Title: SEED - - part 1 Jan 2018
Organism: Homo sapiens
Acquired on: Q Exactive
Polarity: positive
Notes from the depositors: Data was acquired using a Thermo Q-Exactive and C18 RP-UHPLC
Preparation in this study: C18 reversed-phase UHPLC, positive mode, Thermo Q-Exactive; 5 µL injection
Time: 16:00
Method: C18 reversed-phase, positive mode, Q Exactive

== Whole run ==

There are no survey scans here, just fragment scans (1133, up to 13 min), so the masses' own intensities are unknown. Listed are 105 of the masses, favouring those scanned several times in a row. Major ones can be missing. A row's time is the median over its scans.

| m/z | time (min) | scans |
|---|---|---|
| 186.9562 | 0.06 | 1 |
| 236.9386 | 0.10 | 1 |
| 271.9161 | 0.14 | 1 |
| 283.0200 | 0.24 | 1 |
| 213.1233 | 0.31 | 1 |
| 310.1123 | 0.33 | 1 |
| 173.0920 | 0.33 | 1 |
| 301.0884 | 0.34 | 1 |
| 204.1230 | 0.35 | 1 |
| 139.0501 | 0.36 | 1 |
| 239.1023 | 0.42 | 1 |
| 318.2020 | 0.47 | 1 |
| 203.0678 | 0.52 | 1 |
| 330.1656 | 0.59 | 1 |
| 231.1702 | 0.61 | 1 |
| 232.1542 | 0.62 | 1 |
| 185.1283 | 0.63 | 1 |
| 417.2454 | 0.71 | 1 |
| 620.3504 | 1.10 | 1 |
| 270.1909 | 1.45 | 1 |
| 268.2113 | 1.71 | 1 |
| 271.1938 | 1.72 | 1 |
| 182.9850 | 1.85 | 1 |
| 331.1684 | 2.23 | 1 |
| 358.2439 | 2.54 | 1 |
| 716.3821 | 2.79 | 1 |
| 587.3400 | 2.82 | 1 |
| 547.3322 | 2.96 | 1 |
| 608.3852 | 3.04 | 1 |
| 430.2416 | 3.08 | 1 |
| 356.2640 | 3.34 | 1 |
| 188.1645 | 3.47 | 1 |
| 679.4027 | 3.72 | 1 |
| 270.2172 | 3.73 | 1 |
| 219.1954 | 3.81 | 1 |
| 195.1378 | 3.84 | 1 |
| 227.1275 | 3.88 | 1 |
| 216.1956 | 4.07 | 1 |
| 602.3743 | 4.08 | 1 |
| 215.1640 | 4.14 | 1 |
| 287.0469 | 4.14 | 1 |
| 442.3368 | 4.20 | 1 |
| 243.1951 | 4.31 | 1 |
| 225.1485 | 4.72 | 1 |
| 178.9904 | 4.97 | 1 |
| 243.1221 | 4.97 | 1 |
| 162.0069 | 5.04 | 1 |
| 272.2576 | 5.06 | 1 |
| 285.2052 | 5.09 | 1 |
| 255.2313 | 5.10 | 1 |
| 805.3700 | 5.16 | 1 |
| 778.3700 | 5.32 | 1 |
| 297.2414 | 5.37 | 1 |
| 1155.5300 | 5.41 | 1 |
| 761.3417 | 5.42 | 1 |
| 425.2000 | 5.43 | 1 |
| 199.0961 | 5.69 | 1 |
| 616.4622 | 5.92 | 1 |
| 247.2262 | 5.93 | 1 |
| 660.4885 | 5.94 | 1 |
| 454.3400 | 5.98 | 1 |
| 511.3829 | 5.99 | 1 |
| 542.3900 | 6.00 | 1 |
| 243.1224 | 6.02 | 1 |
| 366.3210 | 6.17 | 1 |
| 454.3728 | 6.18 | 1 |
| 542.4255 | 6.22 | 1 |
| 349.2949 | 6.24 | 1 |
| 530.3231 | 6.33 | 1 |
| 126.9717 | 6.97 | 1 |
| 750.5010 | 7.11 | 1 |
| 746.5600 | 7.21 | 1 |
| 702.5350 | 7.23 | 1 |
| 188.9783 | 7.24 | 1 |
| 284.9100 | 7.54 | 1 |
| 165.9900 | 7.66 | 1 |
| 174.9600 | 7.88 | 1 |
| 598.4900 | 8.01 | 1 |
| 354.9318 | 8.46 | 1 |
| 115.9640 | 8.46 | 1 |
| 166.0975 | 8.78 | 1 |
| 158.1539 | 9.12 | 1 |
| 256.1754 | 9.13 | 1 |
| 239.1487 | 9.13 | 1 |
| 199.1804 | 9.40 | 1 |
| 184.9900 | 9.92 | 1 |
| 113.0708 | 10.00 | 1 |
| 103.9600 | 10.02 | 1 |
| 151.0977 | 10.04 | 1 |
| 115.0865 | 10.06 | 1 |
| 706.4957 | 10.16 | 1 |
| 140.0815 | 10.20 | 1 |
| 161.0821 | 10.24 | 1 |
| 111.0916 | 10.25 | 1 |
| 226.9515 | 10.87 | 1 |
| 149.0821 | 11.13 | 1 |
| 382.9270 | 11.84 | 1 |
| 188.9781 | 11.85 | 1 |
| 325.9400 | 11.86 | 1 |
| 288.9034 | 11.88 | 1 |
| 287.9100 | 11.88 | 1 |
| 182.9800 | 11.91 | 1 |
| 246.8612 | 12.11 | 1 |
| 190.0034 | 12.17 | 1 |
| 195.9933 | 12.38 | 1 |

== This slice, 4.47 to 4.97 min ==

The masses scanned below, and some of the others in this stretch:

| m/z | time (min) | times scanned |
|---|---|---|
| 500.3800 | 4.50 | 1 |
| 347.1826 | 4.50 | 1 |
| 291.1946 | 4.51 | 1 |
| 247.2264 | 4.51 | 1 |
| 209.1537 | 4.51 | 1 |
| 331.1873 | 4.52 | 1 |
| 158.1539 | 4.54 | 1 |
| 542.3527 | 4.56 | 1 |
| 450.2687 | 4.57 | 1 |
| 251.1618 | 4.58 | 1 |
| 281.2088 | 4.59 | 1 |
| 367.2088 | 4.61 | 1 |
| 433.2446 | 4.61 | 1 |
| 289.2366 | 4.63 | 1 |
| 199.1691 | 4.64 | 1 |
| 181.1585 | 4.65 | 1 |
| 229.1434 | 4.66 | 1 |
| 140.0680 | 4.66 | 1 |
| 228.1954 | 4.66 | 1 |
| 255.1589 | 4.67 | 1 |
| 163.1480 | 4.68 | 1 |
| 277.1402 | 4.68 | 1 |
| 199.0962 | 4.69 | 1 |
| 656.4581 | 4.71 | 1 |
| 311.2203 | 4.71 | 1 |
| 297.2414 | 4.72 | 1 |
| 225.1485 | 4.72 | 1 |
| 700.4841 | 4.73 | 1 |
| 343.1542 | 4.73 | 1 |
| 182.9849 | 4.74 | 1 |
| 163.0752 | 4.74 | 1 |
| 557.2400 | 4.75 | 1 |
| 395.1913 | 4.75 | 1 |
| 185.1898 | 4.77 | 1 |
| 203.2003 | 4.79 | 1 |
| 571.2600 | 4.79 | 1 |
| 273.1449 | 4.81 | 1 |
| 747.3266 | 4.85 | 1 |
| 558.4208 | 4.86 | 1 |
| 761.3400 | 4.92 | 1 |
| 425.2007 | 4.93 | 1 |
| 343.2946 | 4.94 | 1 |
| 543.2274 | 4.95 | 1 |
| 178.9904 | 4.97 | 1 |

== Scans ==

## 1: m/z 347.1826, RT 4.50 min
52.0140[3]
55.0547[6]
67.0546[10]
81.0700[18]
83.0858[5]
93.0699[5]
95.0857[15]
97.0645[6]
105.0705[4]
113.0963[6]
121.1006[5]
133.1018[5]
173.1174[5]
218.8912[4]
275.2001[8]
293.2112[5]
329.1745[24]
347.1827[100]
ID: By mass alone: 113.0963 C7H13O+, 95.0857 C7H11+, 81.0700 C6H9+, 67.0546 C5H7+, 55.0547 C4H7+.

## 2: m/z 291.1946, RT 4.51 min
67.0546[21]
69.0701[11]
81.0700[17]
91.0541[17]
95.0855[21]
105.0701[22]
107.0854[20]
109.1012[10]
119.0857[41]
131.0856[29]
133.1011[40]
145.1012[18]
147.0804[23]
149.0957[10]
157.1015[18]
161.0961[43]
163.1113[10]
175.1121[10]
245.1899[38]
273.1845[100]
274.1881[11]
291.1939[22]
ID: Level 3: related to the [M+H-H2O]+ ion of Prostaglandin A1, CCCCCC(O)C=CC1C=CC(=O)C1CCCCCCC(=O)O, with -C2H4 (-28.0313 Da). That gives C18H27O3+. The link is tentative.

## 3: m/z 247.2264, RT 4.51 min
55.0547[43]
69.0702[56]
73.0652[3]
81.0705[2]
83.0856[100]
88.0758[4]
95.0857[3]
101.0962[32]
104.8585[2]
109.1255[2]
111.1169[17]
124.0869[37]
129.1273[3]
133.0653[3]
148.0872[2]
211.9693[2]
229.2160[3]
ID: Fragments: 101.0962 C6H13O+, 83.0856 C6H11+, 69.0702 C5H9+, 55.0547 C4H7+. Ion C14H31O3+, likely [M+H]+ of C14H30O3; structure open.

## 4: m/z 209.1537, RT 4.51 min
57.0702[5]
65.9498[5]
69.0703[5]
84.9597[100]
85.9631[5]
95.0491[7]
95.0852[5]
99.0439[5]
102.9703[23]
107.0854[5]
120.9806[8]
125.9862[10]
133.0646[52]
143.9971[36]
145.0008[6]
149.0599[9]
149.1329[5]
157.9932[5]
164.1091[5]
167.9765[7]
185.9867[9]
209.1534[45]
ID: Best ion formula, uncertain: C13H21O2+. This ion alone may not settle the call. Some main peaks are unassigned, so the spectrum may be mixed.

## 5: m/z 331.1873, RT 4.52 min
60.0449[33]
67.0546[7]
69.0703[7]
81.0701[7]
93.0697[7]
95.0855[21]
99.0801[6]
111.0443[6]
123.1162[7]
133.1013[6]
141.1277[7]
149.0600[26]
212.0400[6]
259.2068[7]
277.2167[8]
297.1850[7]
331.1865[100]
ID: By mass alone: 141.1277 C9H17O+, 95.0855 C7H11+, 93.0697 C7H9+, 81.0701 C6H9+, 60.0449 C2H6NO+.

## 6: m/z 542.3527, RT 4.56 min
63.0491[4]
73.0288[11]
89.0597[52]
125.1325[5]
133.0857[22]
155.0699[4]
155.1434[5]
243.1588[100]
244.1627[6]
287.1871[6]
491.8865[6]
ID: Ion C25H52NO11+, likely [M+NH4]+ of C25H48O11; structure open.
Candidates for C25H48O11 [M+NH4]+, with the chance of each:
O=C(O)CCCCCCCCCC(=O)OCCOCCOCCOCCOCCOCCOCCO (in silico) (16%)
other (84%)

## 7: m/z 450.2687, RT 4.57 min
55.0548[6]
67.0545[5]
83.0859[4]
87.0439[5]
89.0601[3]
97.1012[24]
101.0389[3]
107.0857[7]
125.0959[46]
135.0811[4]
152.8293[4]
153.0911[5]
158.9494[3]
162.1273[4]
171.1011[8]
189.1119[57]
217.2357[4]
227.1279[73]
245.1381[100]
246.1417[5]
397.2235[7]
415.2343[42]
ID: Best ion formula, uncertain: C21H40NO9+.

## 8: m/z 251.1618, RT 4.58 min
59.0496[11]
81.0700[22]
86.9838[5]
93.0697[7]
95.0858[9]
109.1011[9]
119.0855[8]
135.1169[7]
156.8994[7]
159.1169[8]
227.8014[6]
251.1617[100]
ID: Best ion formula, uncertain: C13H24NaO3+. This ion alone may not settle the call.

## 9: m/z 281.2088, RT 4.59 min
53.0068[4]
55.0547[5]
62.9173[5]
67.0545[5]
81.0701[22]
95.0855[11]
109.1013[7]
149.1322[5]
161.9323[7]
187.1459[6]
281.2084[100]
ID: By mass alone: 81.0701 C6H9+, 67.0545 C5H7+, 55.0547 C4H7+.

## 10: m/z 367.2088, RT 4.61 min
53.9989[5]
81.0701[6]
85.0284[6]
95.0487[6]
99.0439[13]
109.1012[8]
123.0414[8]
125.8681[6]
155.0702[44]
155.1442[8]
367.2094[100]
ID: Best ion formula, uncertain: C18H32NaO6+.

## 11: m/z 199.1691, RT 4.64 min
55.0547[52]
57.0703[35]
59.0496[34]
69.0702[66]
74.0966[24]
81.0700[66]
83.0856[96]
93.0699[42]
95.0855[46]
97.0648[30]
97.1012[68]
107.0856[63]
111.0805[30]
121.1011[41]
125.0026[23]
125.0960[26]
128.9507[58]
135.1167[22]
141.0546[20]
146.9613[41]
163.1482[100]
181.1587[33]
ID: Ion formula C12H23O2+; adduct and structure open.

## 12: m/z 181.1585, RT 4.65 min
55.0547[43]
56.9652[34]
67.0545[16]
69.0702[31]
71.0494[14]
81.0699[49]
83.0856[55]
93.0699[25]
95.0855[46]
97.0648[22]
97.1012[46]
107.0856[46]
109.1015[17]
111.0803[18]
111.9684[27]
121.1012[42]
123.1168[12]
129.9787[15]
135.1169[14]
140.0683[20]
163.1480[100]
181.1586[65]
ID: Peaks explained: 163.1480 C12H19+, 83.0856 C6H11+, 81.0699 C6H9+. Ion formula C12H21O+; adduct and structure open.

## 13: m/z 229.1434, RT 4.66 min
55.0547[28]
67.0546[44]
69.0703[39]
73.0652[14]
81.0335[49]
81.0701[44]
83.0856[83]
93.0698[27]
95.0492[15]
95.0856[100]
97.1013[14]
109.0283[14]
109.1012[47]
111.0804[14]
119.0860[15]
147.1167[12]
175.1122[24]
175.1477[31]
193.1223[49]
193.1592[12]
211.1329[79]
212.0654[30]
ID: Fragment formulas: 95.0856 C7H11+, 83.0856 C6H11+. Ion C12H21O4+, likely [M+H]+ of C12H20O4; structure open.
Candidates for C12H20O4 [M+H]+, with the chance of each:
9,12-Dioxo-dodecanoic acid, O=CCCC(=O)CCCCCCCC(=O)O (17%)
7-(3-hydroxy-6-oxabicyclo[3.1.0]hexan-2-yl)heptanoic acid, O=C(O)CCCCCCC1C(O)CC2OC21 (4%)
other (79%)

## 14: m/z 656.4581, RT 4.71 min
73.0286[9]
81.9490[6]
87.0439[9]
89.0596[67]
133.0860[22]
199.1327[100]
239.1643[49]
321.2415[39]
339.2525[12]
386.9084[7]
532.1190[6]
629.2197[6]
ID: Best ion formula, uncertain: C32H66NO12+. The call may need more than this one scan.
Candidates for C32H62O12 [M+NH4]+, with the chance of each:
CCCCCCCC(=O)OCCOCCOCCOCCOCCOCCOCCOCCOCCOC(=O)CCCCC (22%)
CCCCCC(=O)OCCOCCOCCOCCOCCOCCOCCOCCOCCOC(=O)C(CC)CCCC (9%)
other (69%)

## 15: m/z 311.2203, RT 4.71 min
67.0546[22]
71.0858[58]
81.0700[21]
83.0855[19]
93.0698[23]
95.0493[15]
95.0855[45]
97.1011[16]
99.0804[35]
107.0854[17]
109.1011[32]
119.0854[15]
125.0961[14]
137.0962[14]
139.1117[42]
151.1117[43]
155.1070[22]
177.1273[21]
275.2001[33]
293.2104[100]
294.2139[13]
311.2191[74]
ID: Fragment formulas: 293.2104 C18H29O3+, 95.0855 C7H11+, 71.0858 C5H11+. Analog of FA 18:2;O; mass difference +13.9793, +O -H2. So [M+H]+ of C18H30O4. The formula is firmer than the structure.

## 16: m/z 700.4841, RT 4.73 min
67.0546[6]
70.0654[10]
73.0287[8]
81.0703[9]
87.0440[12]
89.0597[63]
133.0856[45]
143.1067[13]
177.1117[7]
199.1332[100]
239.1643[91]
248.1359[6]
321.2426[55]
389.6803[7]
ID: By mass alone: 143.1067 C8H15O2+, 89.0597 C4H9O2+, 87.0440 C4H7O2+, 81.0703 C6H9+, 70.0654 C4H8N+. Commonly read as 89.0597 (polyethylene glycol unit), though other structures fit. Tentative formulas, best first: C34H70NO13+ 0.67.

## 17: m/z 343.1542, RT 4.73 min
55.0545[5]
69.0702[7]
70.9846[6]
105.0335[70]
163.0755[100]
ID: Tentatively Di(propylene glycol) dibenzoate, CC(COCC(C)OC(=O)c1ccccc1)OC(=O)c1ccccc1 (C20H22O5, [M+H]+).
Candidates for C20H22O5 [M+H]+, with the chance of each:
Di(propylene glycol) dibenzoate, CC(COCC(C)OC(=O)c1ccccc1)OC(=O)c1ccccc1 (60%)
3-(3-benzoyloxypropoxy)propyl benzoate, O=C(OCCCOCCCOC(=O)c1ccccc1)c1ccccc1 (16%)
2-(2-benzoyloxypropoxy)propyl benzoate, CC(COC(=O)c1ccccc1)OCC(C)OC(=O)c1ccccc1 (11%)
3-(2-benzoyloxypropoxy)propyl benzoate, CC(COCCCOC(=O)c1ccccc1)OC(=O)c1ccccc1 (8%)
other (5%)

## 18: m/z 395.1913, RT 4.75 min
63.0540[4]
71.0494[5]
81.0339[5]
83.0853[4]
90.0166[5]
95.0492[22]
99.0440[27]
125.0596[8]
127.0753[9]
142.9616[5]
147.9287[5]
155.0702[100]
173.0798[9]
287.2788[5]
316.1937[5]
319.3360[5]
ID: Ion C17H31O10+, likely [M+H]+ of C17H30O10; structure open.
Candidates for C17H30O10 [M+H]+, with the chance of each:
COCC1OC(OC2C3COC(O3)C(OC)C2OC)C(OC)C(OC)C1O (in silico) (10%)
COCC1OC(OC2C3COC(O3)C(O)C2OC)C(OC)C(OC)C1OC (in silico) (3%)
COCC1OC(OC2C=C(OC)C(O)OC2CO)C(OC)C(OC)C1OC (3%)
COCC1OC(OC2C3COC(O3)C(OC)C2OC)C(O)C(OC)C1OC (in silico) (3%)
other (81%)

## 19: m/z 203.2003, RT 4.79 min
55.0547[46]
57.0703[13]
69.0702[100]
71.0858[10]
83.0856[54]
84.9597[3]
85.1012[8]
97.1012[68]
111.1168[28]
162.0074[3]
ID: Ion C12H27O2+, likely [M+H]+ of C12H26O2; structure open.

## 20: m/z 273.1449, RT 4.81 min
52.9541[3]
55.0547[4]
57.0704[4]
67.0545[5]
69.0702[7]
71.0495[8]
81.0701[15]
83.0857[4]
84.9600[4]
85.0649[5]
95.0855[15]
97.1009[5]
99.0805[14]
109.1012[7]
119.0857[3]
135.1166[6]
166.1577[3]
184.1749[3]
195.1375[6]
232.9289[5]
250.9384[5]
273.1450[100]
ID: By mass alone: 109.1012 C8H13+, 99.0805 C6H11O+, 95.0855 C7H11+, 81.0701 C6H9+, 71.0495 C4H7O+. Tentative formulas, best first: C12H21N2O5+ 0.13.

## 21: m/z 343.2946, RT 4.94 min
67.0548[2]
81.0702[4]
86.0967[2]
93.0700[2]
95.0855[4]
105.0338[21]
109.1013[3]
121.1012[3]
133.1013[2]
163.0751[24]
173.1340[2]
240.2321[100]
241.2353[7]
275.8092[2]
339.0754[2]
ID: Fragments: 240.2321 C15H30NO+, 163.0751 C10H11O2+, 105.0338 C7H5O+, 95.0855 C7H11+. Ion formula C19H39N2O3+; adduct and structure open.

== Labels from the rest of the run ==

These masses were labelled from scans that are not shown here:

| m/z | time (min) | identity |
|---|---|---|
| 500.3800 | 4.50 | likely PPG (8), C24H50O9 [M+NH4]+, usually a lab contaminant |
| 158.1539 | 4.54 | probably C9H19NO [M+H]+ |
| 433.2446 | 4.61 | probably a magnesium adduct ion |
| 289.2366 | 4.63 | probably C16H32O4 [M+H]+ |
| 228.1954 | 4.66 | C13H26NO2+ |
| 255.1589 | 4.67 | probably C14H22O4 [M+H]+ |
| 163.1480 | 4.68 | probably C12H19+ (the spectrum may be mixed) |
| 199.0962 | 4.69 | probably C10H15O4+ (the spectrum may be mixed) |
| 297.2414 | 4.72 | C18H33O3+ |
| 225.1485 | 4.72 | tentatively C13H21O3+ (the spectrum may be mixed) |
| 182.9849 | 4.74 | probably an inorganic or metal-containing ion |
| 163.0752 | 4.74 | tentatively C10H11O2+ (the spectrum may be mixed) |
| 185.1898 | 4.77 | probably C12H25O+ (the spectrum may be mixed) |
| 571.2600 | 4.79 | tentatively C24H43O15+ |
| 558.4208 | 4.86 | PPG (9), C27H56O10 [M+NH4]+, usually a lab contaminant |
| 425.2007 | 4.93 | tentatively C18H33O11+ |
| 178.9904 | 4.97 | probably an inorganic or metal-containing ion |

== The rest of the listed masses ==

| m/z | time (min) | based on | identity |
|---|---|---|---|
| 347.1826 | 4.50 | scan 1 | unknown |
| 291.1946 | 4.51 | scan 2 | C18H27O3+ |
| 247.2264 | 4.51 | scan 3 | probably C14H30O3 [M+H]+ |
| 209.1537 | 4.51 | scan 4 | tentatively C13H21O2+ (the spectrum may be mixed) |
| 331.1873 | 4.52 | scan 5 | unknown |
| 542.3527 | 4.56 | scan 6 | probably C25H48O11 [M+NH4]+ |
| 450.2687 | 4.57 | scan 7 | tentatively C21H40NO9+ |
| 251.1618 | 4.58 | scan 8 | tentatively C13H24NaO3+ |
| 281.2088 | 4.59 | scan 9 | unknown |
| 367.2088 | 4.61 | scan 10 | tentatively C18H32NaO6+ |
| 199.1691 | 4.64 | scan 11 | C12H23O2+ |
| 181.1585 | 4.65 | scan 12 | C12H21O+ |
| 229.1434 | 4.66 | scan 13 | probably C12H20O4 [M+H]+ |
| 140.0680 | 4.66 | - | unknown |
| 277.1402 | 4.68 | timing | probably [M+Na]+ of the molecule that gives 255.1589 (C14H22O4) |
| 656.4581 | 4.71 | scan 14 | tentatively C32H66NO12+ |
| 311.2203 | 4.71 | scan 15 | probably C18H30O4 [M+H]+ |
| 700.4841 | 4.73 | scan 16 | unknown |
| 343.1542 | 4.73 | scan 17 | tentatively Di(propylene glycol) dibenzoate, C20H22O5 [M+H]+, usually a lab contaminant |
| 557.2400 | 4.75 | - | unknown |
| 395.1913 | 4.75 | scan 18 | probably C17H30O10 [M+H]+ |
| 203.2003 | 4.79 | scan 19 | probably C12H26O2 [M+H]+ |
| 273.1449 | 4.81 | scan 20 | unknown |
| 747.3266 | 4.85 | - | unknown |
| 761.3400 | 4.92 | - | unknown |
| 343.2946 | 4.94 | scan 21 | C19H39N2O3+ |
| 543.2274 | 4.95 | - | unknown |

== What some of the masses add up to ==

- At 4.67 min, 2 masses probably come from one molecule, C14H22O4: 255.1589 [M+H]+ and 277.1402 [M+Na]+.